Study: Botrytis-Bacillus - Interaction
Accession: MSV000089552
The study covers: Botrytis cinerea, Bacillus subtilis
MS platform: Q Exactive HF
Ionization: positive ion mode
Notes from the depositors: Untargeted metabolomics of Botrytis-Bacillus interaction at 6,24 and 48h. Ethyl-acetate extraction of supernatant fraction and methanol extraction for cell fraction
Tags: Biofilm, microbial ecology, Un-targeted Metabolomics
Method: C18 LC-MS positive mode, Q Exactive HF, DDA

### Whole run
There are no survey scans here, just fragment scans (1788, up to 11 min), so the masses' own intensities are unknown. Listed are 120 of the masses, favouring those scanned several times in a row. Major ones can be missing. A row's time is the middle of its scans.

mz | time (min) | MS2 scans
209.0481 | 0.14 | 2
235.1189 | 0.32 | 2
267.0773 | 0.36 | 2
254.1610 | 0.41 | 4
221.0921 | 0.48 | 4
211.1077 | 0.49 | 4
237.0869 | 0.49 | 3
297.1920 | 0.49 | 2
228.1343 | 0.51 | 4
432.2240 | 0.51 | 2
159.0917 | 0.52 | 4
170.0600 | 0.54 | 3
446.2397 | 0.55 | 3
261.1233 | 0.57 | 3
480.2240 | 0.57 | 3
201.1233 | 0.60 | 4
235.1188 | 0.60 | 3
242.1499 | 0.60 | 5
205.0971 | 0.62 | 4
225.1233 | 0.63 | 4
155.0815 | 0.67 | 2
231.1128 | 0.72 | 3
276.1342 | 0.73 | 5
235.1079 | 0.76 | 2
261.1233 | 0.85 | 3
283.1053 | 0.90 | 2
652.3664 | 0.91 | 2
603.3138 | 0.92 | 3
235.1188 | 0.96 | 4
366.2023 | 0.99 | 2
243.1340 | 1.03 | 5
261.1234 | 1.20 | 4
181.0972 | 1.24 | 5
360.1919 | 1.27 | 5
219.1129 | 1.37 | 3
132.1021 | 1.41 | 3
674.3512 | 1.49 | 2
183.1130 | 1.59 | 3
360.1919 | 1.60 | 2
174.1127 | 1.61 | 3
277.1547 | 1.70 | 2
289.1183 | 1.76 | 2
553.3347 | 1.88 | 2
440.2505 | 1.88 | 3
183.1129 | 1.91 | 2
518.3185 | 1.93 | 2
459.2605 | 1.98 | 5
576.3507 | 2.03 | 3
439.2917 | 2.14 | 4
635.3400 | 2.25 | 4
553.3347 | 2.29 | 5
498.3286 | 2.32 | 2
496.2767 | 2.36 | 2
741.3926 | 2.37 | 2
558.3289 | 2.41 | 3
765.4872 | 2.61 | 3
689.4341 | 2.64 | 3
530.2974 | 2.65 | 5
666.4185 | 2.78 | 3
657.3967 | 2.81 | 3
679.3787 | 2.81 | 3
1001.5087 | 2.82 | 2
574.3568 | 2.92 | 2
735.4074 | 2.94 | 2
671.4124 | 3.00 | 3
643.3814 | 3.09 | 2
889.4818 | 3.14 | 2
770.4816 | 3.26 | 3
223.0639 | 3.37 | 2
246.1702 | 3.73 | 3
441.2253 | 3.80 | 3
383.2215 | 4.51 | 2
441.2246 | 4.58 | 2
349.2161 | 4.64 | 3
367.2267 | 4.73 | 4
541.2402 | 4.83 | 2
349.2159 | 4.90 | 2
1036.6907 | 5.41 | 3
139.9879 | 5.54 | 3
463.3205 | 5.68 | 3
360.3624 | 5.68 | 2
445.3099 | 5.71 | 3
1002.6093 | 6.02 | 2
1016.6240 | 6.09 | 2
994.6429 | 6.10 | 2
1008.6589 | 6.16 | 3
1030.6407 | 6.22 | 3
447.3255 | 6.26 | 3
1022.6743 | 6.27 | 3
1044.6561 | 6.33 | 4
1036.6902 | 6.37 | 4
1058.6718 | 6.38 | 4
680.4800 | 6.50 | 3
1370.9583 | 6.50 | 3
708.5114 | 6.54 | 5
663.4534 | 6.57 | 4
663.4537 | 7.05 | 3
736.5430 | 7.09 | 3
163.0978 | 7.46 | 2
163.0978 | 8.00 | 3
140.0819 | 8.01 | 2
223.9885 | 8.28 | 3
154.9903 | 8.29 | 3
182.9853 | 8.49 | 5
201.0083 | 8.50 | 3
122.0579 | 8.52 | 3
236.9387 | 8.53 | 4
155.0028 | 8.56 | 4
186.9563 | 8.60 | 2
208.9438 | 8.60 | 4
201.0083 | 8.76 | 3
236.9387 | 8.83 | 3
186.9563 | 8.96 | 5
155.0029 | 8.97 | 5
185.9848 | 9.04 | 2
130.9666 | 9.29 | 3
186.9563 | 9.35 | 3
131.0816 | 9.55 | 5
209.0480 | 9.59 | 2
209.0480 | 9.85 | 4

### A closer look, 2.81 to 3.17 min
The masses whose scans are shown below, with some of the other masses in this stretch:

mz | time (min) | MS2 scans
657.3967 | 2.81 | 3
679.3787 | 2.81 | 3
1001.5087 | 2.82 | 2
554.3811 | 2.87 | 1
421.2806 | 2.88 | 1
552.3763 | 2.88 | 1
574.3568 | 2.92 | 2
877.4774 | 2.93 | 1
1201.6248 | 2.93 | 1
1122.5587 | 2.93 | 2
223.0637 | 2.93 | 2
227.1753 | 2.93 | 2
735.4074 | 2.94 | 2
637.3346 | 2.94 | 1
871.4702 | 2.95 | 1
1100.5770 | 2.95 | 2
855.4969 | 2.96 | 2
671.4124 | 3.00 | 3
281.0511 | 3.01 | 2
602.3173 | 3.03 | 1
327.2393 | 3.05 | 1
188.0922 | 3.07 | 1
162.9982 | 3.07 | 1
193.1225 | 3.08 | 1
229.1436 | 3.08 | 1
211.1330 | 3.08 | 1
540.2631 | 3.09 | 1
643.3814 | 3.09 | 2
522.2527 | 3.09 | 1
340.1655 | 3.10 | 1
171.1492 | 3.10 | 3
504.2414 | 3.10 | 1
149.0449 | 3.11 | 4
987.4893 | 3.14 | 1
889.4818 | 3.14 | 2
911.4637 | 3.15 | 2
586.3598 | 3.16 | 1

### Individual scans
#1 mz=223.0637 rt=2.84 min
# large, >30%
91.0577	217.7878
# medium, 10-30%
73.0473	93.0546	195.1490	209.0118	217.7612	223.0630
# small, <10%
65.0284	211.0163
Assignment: Reads as siloxane background ion. A better scan would help confirm this. Estimated probability 0.93.

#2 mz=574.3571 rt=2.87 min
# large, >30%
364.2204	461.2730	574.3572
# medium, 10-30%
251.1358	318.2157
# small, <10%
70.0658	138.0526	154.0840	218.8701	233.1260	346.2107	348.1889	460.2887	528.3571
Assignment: Ion C28H49N5NaO6+, likely [M+Na]+ of C28H49N5O6; structure open. Estimated probability 0.94.
Chance of each structure for C28H49N5O6 [M+Na]+: CCC(C)C(N)C(=O)N1CCCC1C(=O)NC(C(=O)N1CCCC1C(=O)NC(C(=O)O)C(C)CC)C(C)CC (in silico), p=0.14; CC(C)CC(N)C(=O)N1CCCC1C(=O)NC(CC(C)C)C(=O)N1CCCC1C(=O)NC(CC(C)C)C(=O)O, p=0.07; other, p=0.79
Annotated peaks: 70.0658 C4H8N+; 138.0526 C5H9NNaO2+; 154.0840 C6H13NNaO2+; 251.1358 C8H19N4O5+; 318.2157 C16H29N3NaO2+; 346.2107 C17H29N3NaO3+; 460.2887 C22H39N5NaO4+; 461.2730 C22H38N4NaO5+; 574.3572 precursor

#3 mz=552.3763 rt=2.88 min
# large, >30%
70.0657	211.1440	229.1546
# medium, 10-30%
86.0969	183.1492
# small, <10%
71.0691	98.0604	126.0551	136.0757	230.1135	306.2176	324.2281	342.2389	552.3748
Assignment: Comes out with scan 2, and together they fit one molecule, C28H49N5O6, as [M+Na]+ there and [M+H]+ here. So this ion is probably C28H50N5O6+.
Chance of each structure for C28H49N5O6 [M+H]+: CC(C)CC(N)C(=O)N1CCCC1C(=O)NC(CC(C)C)C(=O)N1CCCC1C(=O)NC(CC(C)C)C(=O)O, p=0.22; CCC(C)C(N)C(=O)N1CCCC1C(=O)NC(C(=O)N1CCCC1C(=O)NC(C(=O)O)C(C)CC)C(C)CC (in silico), p=0.14; other, p=0.64
Annotated peaks: 70.0657 C4H8N+; 86.0969 C5H12N+; 183.1492 C10H19N2O+; 211.1440 C11H19N2O2+; 229.1546 C11H21N2O3+; 324.2281 C17H30N3O3+; 552.3748 precursor

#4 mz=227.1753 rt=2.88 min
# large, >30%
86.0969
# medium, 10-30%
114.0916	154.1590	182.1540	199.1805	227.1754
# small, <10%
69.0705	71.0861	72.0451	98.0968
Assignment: Composition C12H23N2O2+; not identified further. Estimated probability 1.00. Likely class: Carboxylic acids and derivatives.
Annotated peaks: 69.0705 C5H9+; 86.0969 C5H12N+; 114.0916 C6H12NO+; 154.1590 C10H20N+; 182.1540 C11H20NO+; 199.1805 C11H23N2O+; 227.1754 precursor

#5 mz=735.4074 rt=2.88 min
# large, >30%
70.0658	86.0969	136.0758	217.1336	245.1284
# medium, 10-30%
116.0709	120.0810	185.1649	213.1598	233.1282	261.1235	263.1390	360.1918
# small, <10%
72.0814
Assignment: Ion C39H55N6O8+, likely [M+H]+ of C39H54N6O8; structure open. Estimated probability 0.97.
Chance of each structure for C39H54N6O8 [M+H]+: CC(C)CC(N)C(=O)NC(C(=O)NC(Cc1ccc(O)cc1)C(=O)N1CCCC1C(=O)NC(Cc1ccccc1)C(=O)N1CCCC1C(=O)O)C(C)C, p=0.51; other, p=0.49
Annotated peaks: 70.0658 C4H8N+; 72.0814 C4H10N+; 86.0969 C5H12N+; 116.0709 C5H10NO2+; 120.0810 C8H10N+; 136.0758 C8H10NO+; 185.1649 C10H21N2O+; 213.1598 C11H21N2O2+; 217.1336 C13H17N2O+; 233.1282 C13H17N2O2+; 245.1284 C14H17N2O2+; 261.1235 C14H17N2O3+; 263.1390 C14H19N2O3+; 360.1918 C19H26N3O4+

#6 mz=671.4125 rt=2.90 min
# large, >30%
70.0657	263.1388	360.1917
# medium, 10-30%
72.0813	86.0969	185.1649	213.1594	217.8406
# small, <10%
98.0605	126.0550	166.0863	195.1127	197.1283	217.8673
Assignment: Ion C35H55N6O7+, likely [M+H]+ of C35H54N6O7; structure open. Estimated probability 0.83. Likely class: Polypeptides.
Annotated peaks: 70.0657 C4H8N+; 72.0813 C4H10N+; 86.0969 C5H12N+; 98.0605 C5H8NO+; 126.0550 C6H8NO2+; 166.0863 C9H12NO2+; 185.1649 C10H21N2O+; 195.1127 C10H15N2O2+; 197.1283 C10H17N2O2+; 213.1594 C11H21N2O2+; 263.1388 C14H19N2O3+; 360.1917 C19H26N3O4+

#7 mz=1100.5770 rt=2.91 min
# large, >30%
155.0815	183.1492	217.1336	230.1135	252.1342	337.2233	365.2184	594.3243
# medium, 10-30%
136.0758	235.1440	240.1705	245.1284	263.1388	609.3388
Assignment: Tentatively CCC(C)C(NC(=O)C1CCCN1C(=O)CNC(=O)C1CCCN1C(=O)C(Cc1ccccc1)NC(=O)C1CCCN1C(=O)C(Cc1ccc(O)cc1)NC(=O)C(N)C(C)C)C(=O)N1CCCC1C(=O)NC(CC(N)=O)C(=O)O or a related isomer (C55H77N11O13, [M+H]+). Estimated probability 0.51. Likely class: Carboxylic acids and derivatives.
Chance of each structure for C55H77N11O13 [M+H]+: CCC(C)C(NC(=O)C1CCCN1C(=O)CNC(=O)C1CCCN1C(=O)C(Cc1ccccc1)NC(=O)C1CCCN1C(=O)C(Cc1ccc(O)cc1)NC(=O)C(N)C(C)C)C(=O)N1CCCC1C(=O)NC(CC(N)=O)C(=O)O, p=0.20; other, p=0.80
Annotated peaks: 136.0758 C8H10NO+; 155.0815 C7H11N2O2+; 183.1492 C10H19N2O+; 217.1336 C13H17N2O+; 230.1135 C9H16N3O4+; 235.1440 C13H19N2O2+; 240.1705 C12H22N3O2+; 245.1284 C14H17N2O2+; 252.1342 C12H18N3O3+; 263.1388 C14H19N2O3+

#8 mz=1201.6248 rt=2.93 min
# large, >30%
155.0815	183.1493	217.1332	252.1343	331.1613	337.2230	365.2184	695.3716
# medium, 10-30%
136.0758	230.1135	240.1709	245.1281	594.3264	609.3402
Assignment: Tentatively CCC(C)C(NC(=O)C1CCCN1C(=O)CNC(=O)C1CCCN1C(=O)C(Cc1ccccc1)NC(=O)C1CCCN1C(=O)C(N)Cc1ccc(O)cc1)C(=O)N1CCCC1C(=O)NC(CC(N)=O)C(=O)NC(CO)C(=O)NC(CC(C)C)C(=O)O or a related isomer (C59H84N12O15, [M+H]+). Estimated probability 0.50.
Annotated peaks: 136.0758 C8H10NO+; 155.0815 C7H11N2O2+; 183.1493 C10H19N2O+; 217.1332 C13H17N2O+; 230.1135 C9H16N3O4+; 240.1709 C12H22N3O2+; 245.1281 C14H17N2O2+; 252.1343 C12H18N3O3+

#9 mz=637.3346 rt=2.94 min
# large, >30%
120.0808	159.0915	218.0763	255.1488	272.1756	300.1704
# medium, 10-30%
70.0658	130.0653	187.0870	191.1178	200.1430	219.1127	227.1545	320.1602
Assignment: Ion C33H45N6O7+, likely [M+H]+ of C33H44N6O7; structure open. Estimated probability 0.99. Likely class: Polypeptides.
Annotated peaks: 70.0658 C4H8N+; 120.0808 C8H10N+; 130.0653 C9H8N+; 159.0915 C10H11N2+; 187.0870 C11H11N2O+; 191.1178 C11H15N2O+; 200.1430 C14H18N+; 219.1127 C12H15N2O2+; 227.1545 C15H19N2+; 255.1488 C16H19N2O+; 272.1756 C16H22N3O+; 300.1704 C17H22N3O2+; 320.1602 C16H22N3O4+

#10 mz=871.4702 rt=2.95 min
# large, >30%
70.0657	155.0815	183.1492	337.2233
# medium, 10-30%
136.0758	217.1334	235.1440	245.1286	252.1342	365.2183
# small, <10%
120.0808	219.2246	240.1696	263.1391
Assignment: By mass alone: 155.0815 C7H11N2O2+, 136.0758 C8H10NO+, 120.0808 C8H10N+, 70.0657 C4H8N+. Possible markers: 136.0758 (tyrosine immonium), 70.0657 (proline immonium).

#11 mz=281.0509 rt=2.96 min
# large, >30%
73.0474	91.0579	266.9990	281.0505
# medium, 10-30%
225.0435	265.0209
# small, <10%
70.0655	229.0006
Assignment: Reads as siloxane background ion. Estimated probability 0.95.

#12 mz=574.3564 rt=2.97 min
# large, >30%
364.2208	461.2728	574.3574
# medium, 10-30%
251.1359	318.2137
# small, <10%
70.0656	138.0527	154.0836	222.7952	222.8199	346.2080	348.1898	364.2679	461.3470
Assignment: Ion C28H49N5NaO6+, likely [M+Na]+ of C28H49N5O6; structure open. Estimated probability 0.94.
Chance of each structure for C28H49N5O6 [M+Na]+: CCC(C)C(N)C(=O)N1CCCC1C(=O)NC(C(=O)N1CCCC1C(=O)NC(C(=O)O)C(C)CC)C(C)CC (in silico), p=0.14; CC(C)CC(N)C(=O)N1CCCC1C(=O)NC(CC(C)C)C(=O)N1CCCC1C(=O)NC(CC(C)C)C(=O)O, p=0.07; other, p=0.79
Annotated peaks: 70.0656 C4H8N+; 138.0527 C5H9NNaO2+; 154.0836 C6H13NNaO2+; 251.1359 C8H19N4O5+; 318.2137 C13H28N5O4+; 348.1898 C16H27N3NaO4+; 364.2679 C17H35N5NaO2+; 461.2728 C22H38N4NaO5+; 461.3470 C24H46N4NaO3+; 574.3574 precursor

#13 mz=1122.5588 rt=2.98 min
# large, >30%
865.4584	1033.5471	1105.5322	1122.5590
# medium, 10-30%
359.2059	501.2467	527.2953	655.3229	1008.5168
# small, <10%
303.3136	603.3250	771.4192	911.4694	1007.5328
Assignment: Appears at about the same time as scan 7, and the two masses fit one molecule, C55H77N11O13, as [M+H]+ there and [M+Na]+ here. That would make the ion C55H77N11NaO13+.
Annotated peaks: 1007.5328 C51H72N10NaO10+; 1105.5322 C55H74N10NaO13+; 1122.5590 precursor

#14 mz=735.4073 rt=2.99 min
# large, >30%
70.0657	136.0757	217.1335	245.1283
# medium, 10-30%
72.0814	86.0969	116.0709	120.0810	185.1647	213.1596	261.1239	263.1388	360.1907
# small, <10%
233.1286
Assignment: Ion C39H55N6O8+, likely [M+H]+ of C39H54N6O8; structure open. Estimated probability 0.97.
Chance of each structure for C39H54N6O8 [M+H]+: CC(C)CC(N)C(=O)NC(C(=O)NC(Cc1ccc(O)cc1)C(=O)N1CCCC1C(=O)NC(Cc1ccccc1)C(=O)N1CCCC1C(=O)O)C(C)C, p=0.51; other, p=0.49
Annotated peaks: 70.0657 C4H8N+; 72.0814 C4H10N+; 86.0969 C5H12N+; 116.0709 C5H10NO2+; 120.0810 C8H10N+; 136.0757 C8H10NO+; 185.1647 C10H21N2O+; 213.1596 C11H21N2O2+; 217.1335 C13H17N2O+; 233.1286 C13H17N2O2+; 245.1283 C14H17N2O2+; 261.1239 C14H17N2O3+; 263.1388 C14H19N2O3+

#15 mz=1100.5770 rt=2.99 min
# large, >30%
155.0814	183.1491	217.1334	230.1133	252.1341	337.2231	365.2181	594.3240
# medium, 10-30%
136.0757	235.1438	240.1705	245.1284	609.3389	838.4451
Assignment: Tentatively CCC(C)C(NC(=O)C1CCCN1C(=O)CNC(=O)C1CCCN1C(=O)C(Cc1ccccc1)NC(=O)C1CCCN1C(=O)C(Cc1ccc(O)cc1)NC(=O)C(N)C(C)C)C(=O)N1CCCC1C(=O)NC(CC(N)=O)C(=O)O or a related isomer (C55H77N11O13, [M+H]+). Estimated probability 0.51.
Chance of each structure for C55H77N11O13 [M+H]+: CCC(C)C(NC(=O)C1CCCN1C(=O)CNC(=O)C1CCCN1C(=O)C(Cc1ccccc1)NC(=O)C1CCCN1C(=O)C(Cc1ccc(O)cc1)NC(=O)C(N)C(C)C)C(=O)N1CCCC1C(=O)NC(CC(N)=O)C(=O)O, p=0.20; other, p=0.80
Annotated peaks: 136.0757 C8H10NO+; 155.0814 C7H11N2O2+; 183.1491 C10H19N2O+; 217.1334 C13H17N2O+; 230.1133 C9H16N3O4+; 235.1438 C13H19N2O2+; 240.1705 C12H22N3O2+; 245.1284 C14H17N2O2+; 252.1341 C12H18N3O3+

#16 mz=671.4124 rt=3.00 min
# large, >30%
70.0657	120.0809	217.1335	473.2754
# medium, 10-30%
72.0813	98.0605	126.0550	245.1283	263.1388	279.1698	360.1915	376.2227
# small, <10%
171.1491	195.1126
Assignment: Tentatively CC(C)CC(NC(=O)C(Cc1ccccc1)NC(=O)C1CCCN1C(=O)C1CCCN1C(=O)C(NC(=O)C(N)C(C)C)C(C)C)C(=O)O or a related isomer (C35H54N6O7, [M+H]+). Estimated probability 0.61.
Annotated peaks: 70.0657 C4H8N+; 72.0813 C4H10N+; 98.0605 C5H8NO+; 120.0809 C8H10N+; 126.0550 C6H8NO2+; 171.1491 C9H19N2O+; 195.1126 C10H15N2O2+; 217.1335 C13H17N2O+; 245.1283 C14H17N2O2+; 263.1388 C14H19N2O3+; 279.1698 C13H21N5O2+•; 360.1915 C19H26N3O4+; 473.2754 C25H37N4O5+

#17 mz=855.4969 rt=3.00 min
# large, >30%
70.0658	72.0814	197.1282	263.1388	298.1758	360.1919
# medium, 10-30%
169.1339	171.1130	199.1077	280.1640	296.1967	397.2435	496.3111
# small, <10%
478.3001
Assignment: Tentatively CC(C)C(NC(=O)C(NC(=O)C1CCCN1C(=O)C(N)C(C)O)C(C)C)C(=O)NC(C(=O)N1CCCC1C(=O)N1CCCC1C(=O)NC(Cc1ccccc1)C(=O)O)C(C)C or a related isomer (C43H66N8O10, [M+H]+). Estimated probability 0.51.
Annotated peaks: 70.0658 C4H8N+; 72.0814 C4H10N+; 169.1339 C9H17N2O+; 171.1130 C8H15N2O2+; 197.1282 C10H17N2O2+; 199.1077 C9H15N2O3+; 263.1388 C14H19N2O3+; 296.1967 C15H26N3O3+; 298.1758 C14H24N3O4+; 360.1919 C19H26N3O4+; 397.2435 C18H37O9+; 478.3001 C19H40N7O7+

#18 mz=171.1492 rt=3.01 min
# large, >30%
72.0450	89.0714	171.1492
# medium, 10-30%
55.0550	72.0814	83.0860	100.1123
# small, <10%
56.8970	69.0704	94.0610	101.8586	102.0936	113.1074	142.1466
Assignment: Ion C9H19N2O+, likely [M+H]+ of C9H18N2O; structure open. Estimated probability 0.89.
Chance of each structure for C9H18N2O [M+H]+: 3-Cyclohexyl-1,1-dimethylurea, CN(C)C(=O)NC1CCCCC1, p=0.28; other, p=0.72
Annotated peaks: 55.0550 C4H7+; 72.0450 C3H6NO+; 72.0814 C4H10N+; 83.0860 C6H11+; 89.0714 C3H9N2O+; 100.1123 C6H14N+; 171.1492 precursor

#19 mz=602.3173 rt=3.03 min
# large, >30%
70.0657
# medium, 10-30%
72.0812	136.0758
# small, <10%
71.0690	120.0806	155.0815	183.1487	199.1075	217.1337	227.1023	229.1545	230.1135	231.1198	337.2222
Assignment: By mass alone: 155.0815 C7H11N2O2+, 136.0758 C8H10NO+, 120.0806 C8H10N+, 72.0812 C4H10N+, 70.0657 C4H8N+. Possible markers: 70.0657 (proline immonium).

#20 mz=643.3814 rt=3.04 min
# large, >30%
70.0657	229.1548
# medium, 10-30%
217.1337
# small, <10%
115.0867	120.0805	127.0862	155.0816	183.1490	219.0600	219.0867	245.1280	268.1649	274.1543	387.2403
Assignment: Ion C33H51N6O7+, likely [M+H]+ of C33H50N6O7; structure open. Estimated probability 0.75.
Chance of each structure for C33H50N6O7 [M+H]+: CCC(C)C(NC(=O)C1CCCN1C(=O)C(Cc1ccccc1)NC(=O)C1CCCN1C(=O)CN)C(=O)NC(CC(C)C)C(=O)O, p=0.18; CCC(C)C(NC(=O)C(NC(=O)C1CCCN1C(=O)C(Cc1ccccc1)NC(=O)C1CCCN1C(=O)CN)C(C)CC)C(=O)O, p=0.12; other, p=0.70
Annotated peaks: 70.0657 C4H8N+; 127.0862 C6H11N2O+; 155.0816 C7H11N2O2+; 217.1337 C13H17N2O+; 219.0867 C9H15O6+; 229.1548 C11H21N2O3+; 387.2403 C21H31N4O3+

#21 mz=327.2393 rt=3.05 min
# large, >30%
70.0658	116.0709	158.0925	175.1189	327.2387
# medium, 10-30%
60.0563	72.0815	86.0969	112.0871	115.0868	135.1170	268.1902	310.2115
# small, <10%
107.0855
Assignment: Ion C16H31N4O3+, likely [M+H]+ of C16H30N4O3; structure open. Estimated probability 0.95.
Annotated peaks: 70.0658 C4H8N+; 72.0815 C4H10N+; 86.0969 C5H12N+; 107.0855 C8H11+; 112.0871 C5H10N3+; 115.0868 C5H11N2O+; 116.0709 C5H10NO2+; 135.1170 C10H15+; 158.0925 C6H12N3O2+; 175.1189 C6H15N4O2+; 268.1902 C13H24N4O2+•; 327.2387 precursor

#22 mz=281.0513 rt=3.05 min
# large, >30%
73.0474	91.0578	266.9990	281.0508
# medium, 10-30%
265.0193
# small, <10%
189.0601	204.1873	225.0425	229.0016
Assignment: Reads as siloxane background ion. Estimated probability 0.95.

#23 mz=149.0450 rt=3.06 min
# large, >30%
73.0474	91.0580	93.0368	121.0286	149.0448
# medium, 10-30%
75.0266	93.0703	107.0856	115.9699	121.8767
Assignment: Unassigned.

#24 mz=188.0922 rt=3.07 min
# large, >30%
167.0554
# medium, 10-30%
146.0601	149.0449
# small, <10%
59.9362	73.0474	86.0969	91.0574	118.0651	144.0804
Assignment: Reads as siloxane background ion. Estimated probability 0.95.

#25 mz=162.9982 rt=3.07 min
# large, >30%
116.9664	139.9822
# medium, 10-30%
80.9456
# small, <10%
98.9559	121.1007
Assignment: Reads as inorganic or metal-containing ion. Estimated probability 0.80.

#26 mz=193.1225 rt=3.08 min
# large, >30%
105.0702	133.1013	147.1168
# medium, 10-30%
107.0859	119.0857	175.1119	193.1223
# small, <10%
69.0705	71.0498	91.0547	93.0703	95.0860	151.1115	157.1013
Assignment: Composition C12H17O2+; not identified further. Estimated probability 1.00.
Annotated peaks: 71.0498 C4H7O+; 91.0547 C7H7+; 93.0703 C7H9+; 95.0860 C7H11+; 105.0702 C8H9+; 107.0859 C8H11+; 119.0857 C9H11+; 133.1013 C10H13+; 147.1168 C11H15+; 157.1013 C12H13+; 175.1119 C12H15O+; 193.1223 precursor

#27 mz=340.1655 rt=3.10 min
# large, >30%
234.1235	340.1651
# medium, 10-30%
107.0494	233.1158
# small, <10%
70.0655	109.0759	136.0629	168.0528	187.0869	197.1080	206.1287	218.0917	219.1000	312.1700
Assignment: Ion C19H22N3O3+, likely [M+H]+ of C19H21N3O3; structure open. Estimated probability 0.82.
Annotated peaks: 107.0494 C7H7O+; 233.1158 C12H15N3O2+•; 234.1235 C12H16N3O2+; 340.1651 precursor

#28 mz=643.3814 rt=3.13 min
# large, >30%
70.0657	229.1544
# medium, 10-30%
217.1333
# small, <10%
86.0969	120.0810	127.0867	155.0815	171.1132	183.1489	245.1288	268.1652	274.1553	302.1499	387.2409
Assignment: Ion C33H51N6O7+, likely [M+H]+ of C33H50N6O7; structure open. Estimated probability 0.95. Likely class: Polypeptides.
Annotated peaks: 70.0657 C4H8N+; 127.0867 C6H11N2O+; 155.0815 C7H11N2O2+; 217.1333 C13H17N2O+; 229.1544 C11H21N2O3+; 268.1652 C13H22N3O3+

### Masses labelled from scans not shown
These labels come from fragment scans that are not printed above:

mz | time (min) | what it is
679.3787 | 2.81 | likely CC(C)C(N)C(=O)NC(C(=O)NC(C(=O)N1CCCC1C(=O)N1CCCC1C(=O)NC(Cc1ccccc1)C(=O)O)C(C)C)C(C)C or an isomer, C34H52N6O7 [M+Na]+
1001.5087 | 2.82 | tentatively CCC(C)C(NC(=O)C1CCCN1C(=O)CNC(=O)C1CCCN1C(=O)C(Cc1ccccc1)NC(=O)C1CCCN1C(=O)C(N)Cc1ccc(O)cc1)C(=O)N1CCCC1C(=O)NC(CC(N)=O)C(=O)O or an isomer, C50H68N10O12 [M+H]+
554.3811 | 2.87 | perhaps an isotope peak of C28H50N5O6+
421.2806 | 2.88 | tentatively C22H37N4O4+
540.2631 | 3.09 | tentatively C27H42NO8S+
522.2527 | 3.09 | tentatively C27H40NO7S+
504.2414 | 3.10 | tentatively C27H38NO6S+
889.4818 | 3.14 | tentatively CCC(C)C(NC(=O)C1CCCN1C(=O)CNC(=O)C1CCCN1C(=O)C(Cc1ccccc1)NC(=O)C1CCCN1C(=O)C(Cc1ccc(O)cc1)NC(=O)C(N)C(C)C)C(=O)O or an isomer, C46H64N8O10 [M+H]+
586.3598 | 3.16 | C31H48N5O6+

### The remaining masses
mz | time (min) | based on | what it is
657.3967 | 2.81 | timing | probably [M+H]+ of the molecule that gives 679.3787 (C34H52N6O7)
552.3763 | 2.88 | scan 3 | probably C28H49N5O6 [M+H]+
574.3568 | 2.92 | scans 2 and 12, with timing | probably [M+Na]+ of the molecule that gives 552.3763 (C28H49N5O6)
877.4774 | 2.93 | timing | probably [M+Na]+ of the molecule that gives 855.4969 (C43H66N8O10)
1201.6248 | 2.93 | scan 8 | tentatively CCC(C)C(NC(=O)C1CCCN1C(=O)CNC(=O)C1CCCN1C(=O)C(Cc1ccccc1)NC(=O)C1CCCN1C(=O)C(N)Cc1ccc(O)cc1)C(=O)N1CCCC1C(=O)NC(CC(N)=O)C(=O)NC(CO)C(=O)NC(CC(C)C)C(=O)O or an isomer, C59H84N12O15 [M+H]+
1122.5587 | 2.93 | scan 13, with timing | probably [M+Na]+ of the molecule that gives 1100.5770 (C55H77N11O13)
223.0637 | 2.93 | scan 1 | probably a siloxane background ion
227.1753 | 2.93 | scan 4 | C12H23N2O2+
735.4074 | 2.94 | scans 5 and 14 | probably C39H54N6O8 [M+H]+
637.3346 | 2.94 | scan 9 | probably C33H44N6O7 [M+H]+
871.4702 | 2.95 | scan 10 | not assigned
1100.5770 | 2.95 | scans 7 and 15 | tentatively CCC(C)C(NC(=O)C1CCCN1C(=O)CNC(=O)C1CCCN1C(=O)C(Cc1ccccc1)NC(=O)C1CCCN1C(=O)C(Cc1ccc(O)cc1)NC(=O)C(N)C(C)C)C(=O)N1CCCC1C(=O)NC(CC(N)=O)C(=O)O or an isomer, C55H77N11O13 [M+H]+
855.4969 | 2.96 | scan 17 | tentatively CC(C)C(NC(=O)C(NC(=O)C1CCCN1C(=O)C(N)C(C)O)C(C)C)C(=O)NC(C(=O)N1CCCC1C(=O)N1CCCC1C(=O)NC(Cc1ccccc1)C(=O)O)C(C)C or an isomer, C43H66N8O10 [M+H]+
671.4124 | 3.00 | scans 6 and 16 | tentatively CC(C)CC(NC(=O)C(Cc1ccccc1)NC(=O)C1CCCN1C(=O)C1CCCN1C(=O)C(NC(=O)C(N)C(C)C)C(C)C)C(=O)O or an isomer, C35H54N6O7 [M+H]+
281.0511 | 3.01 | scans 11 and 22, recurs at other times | probably a siloxane background ion (perhaps background, or a peak's tail)
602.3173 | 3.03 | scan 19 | not assigned
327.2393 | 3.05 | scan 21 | probably C16H30N4O3 [M+H]+
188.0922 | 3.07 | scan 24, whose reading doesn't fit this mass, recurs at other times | not assigned (perhaps background, or a peak's tail)
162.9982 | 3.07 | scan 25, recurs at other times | probably an inorganic or metal-containing ion (perhaps background, or a peak's tail)
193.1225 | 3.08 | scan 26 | C12H17O2+
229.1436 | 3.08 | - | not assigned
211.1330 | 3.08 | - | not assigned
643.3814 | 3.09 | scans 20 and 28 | probably C33H50N6O7 [M+H]+
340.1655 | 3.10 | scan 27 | probably C19H21N3O3 [M+H]+
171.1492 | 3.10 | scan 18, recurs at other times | probably C9H18N2O [M+H]+ (perhaps background, or a peak's tail)
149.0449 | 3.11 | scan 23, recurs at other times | not assigned (perhaps background, or a peak's tail)
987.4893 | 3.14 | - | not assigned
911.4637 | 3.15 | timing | probably [M+Na]+ of the molecule that gives 889.4818 (C46H64N8O10)

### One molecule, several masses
- At 2.81 min, 2 masses probably come from one molecule, likely CC(C)C(N)C(=O)NC(C(=O)NC(C(=O)N1CCCC1C(=O)N1CCCC1C(=O)NC(Cc1ccccc1)C(=O)O)C(C)C)C(C)C or an isomer (C34H52N6O7): 679.3787 [M+Na]+ and 657.3967 [M+H]+.
- At 2.88 min, 2 masses probably come from one molecule, C28H49N5O6: 552.3763 [M+H]+ and 574.3568 [M+Na]+.
- At 2.95 min, 2 masses probably come from one molecule, tentatively CCC(C)C(NC(=O)C1CCCN1C(=O)CNC(=O)C1CCCN1C(=O)C(Cc1ccccc1)NC(=O)C1CCCN1C(=O)C(Cc1ccc(O)cc1)NC(=O)C(N)C(C)C)C(=O)N1CCCC1C(=O)NC(CC(N)=O)C(=O)O or an isomer (C55H77N11O13): 1100.5770 [M+H]+ and 1122.5587 [M+Na]+.
- At 2.96 min, 2 masses probably come from one molecule, tentatively CC(C)C(NC(=O)C(NC(=O)C1CCCN1C(=O)C(N)C(C)O)C(C)C)C(=O)NC(C(=O)N1CCCC1C(=O)N1CCCC1C(=O)NC(Cc1ccccc1)C(=O)O)C(C)C or an isomer (C43H66N8O10): 855.4969 [M+H]+ and 877.4774 [M+Na]+.
- At 3.14 min, 2 masses probably come from one molecule, tentatively CCC(C)C(NC(=O)C1CCCN1C(=O)CNC(=O)C1CCCN1C(=O)C(Cc1ccccc1)NC(=O)C1CCCN1C(=O)C(Cc1ccc(O)cc1)NC(=O)C(N)C(C)C)C(=O)O or an isomer (C46H64N8O10): 889.4818 [M+H]+ and 911.4637 [M+Na]+.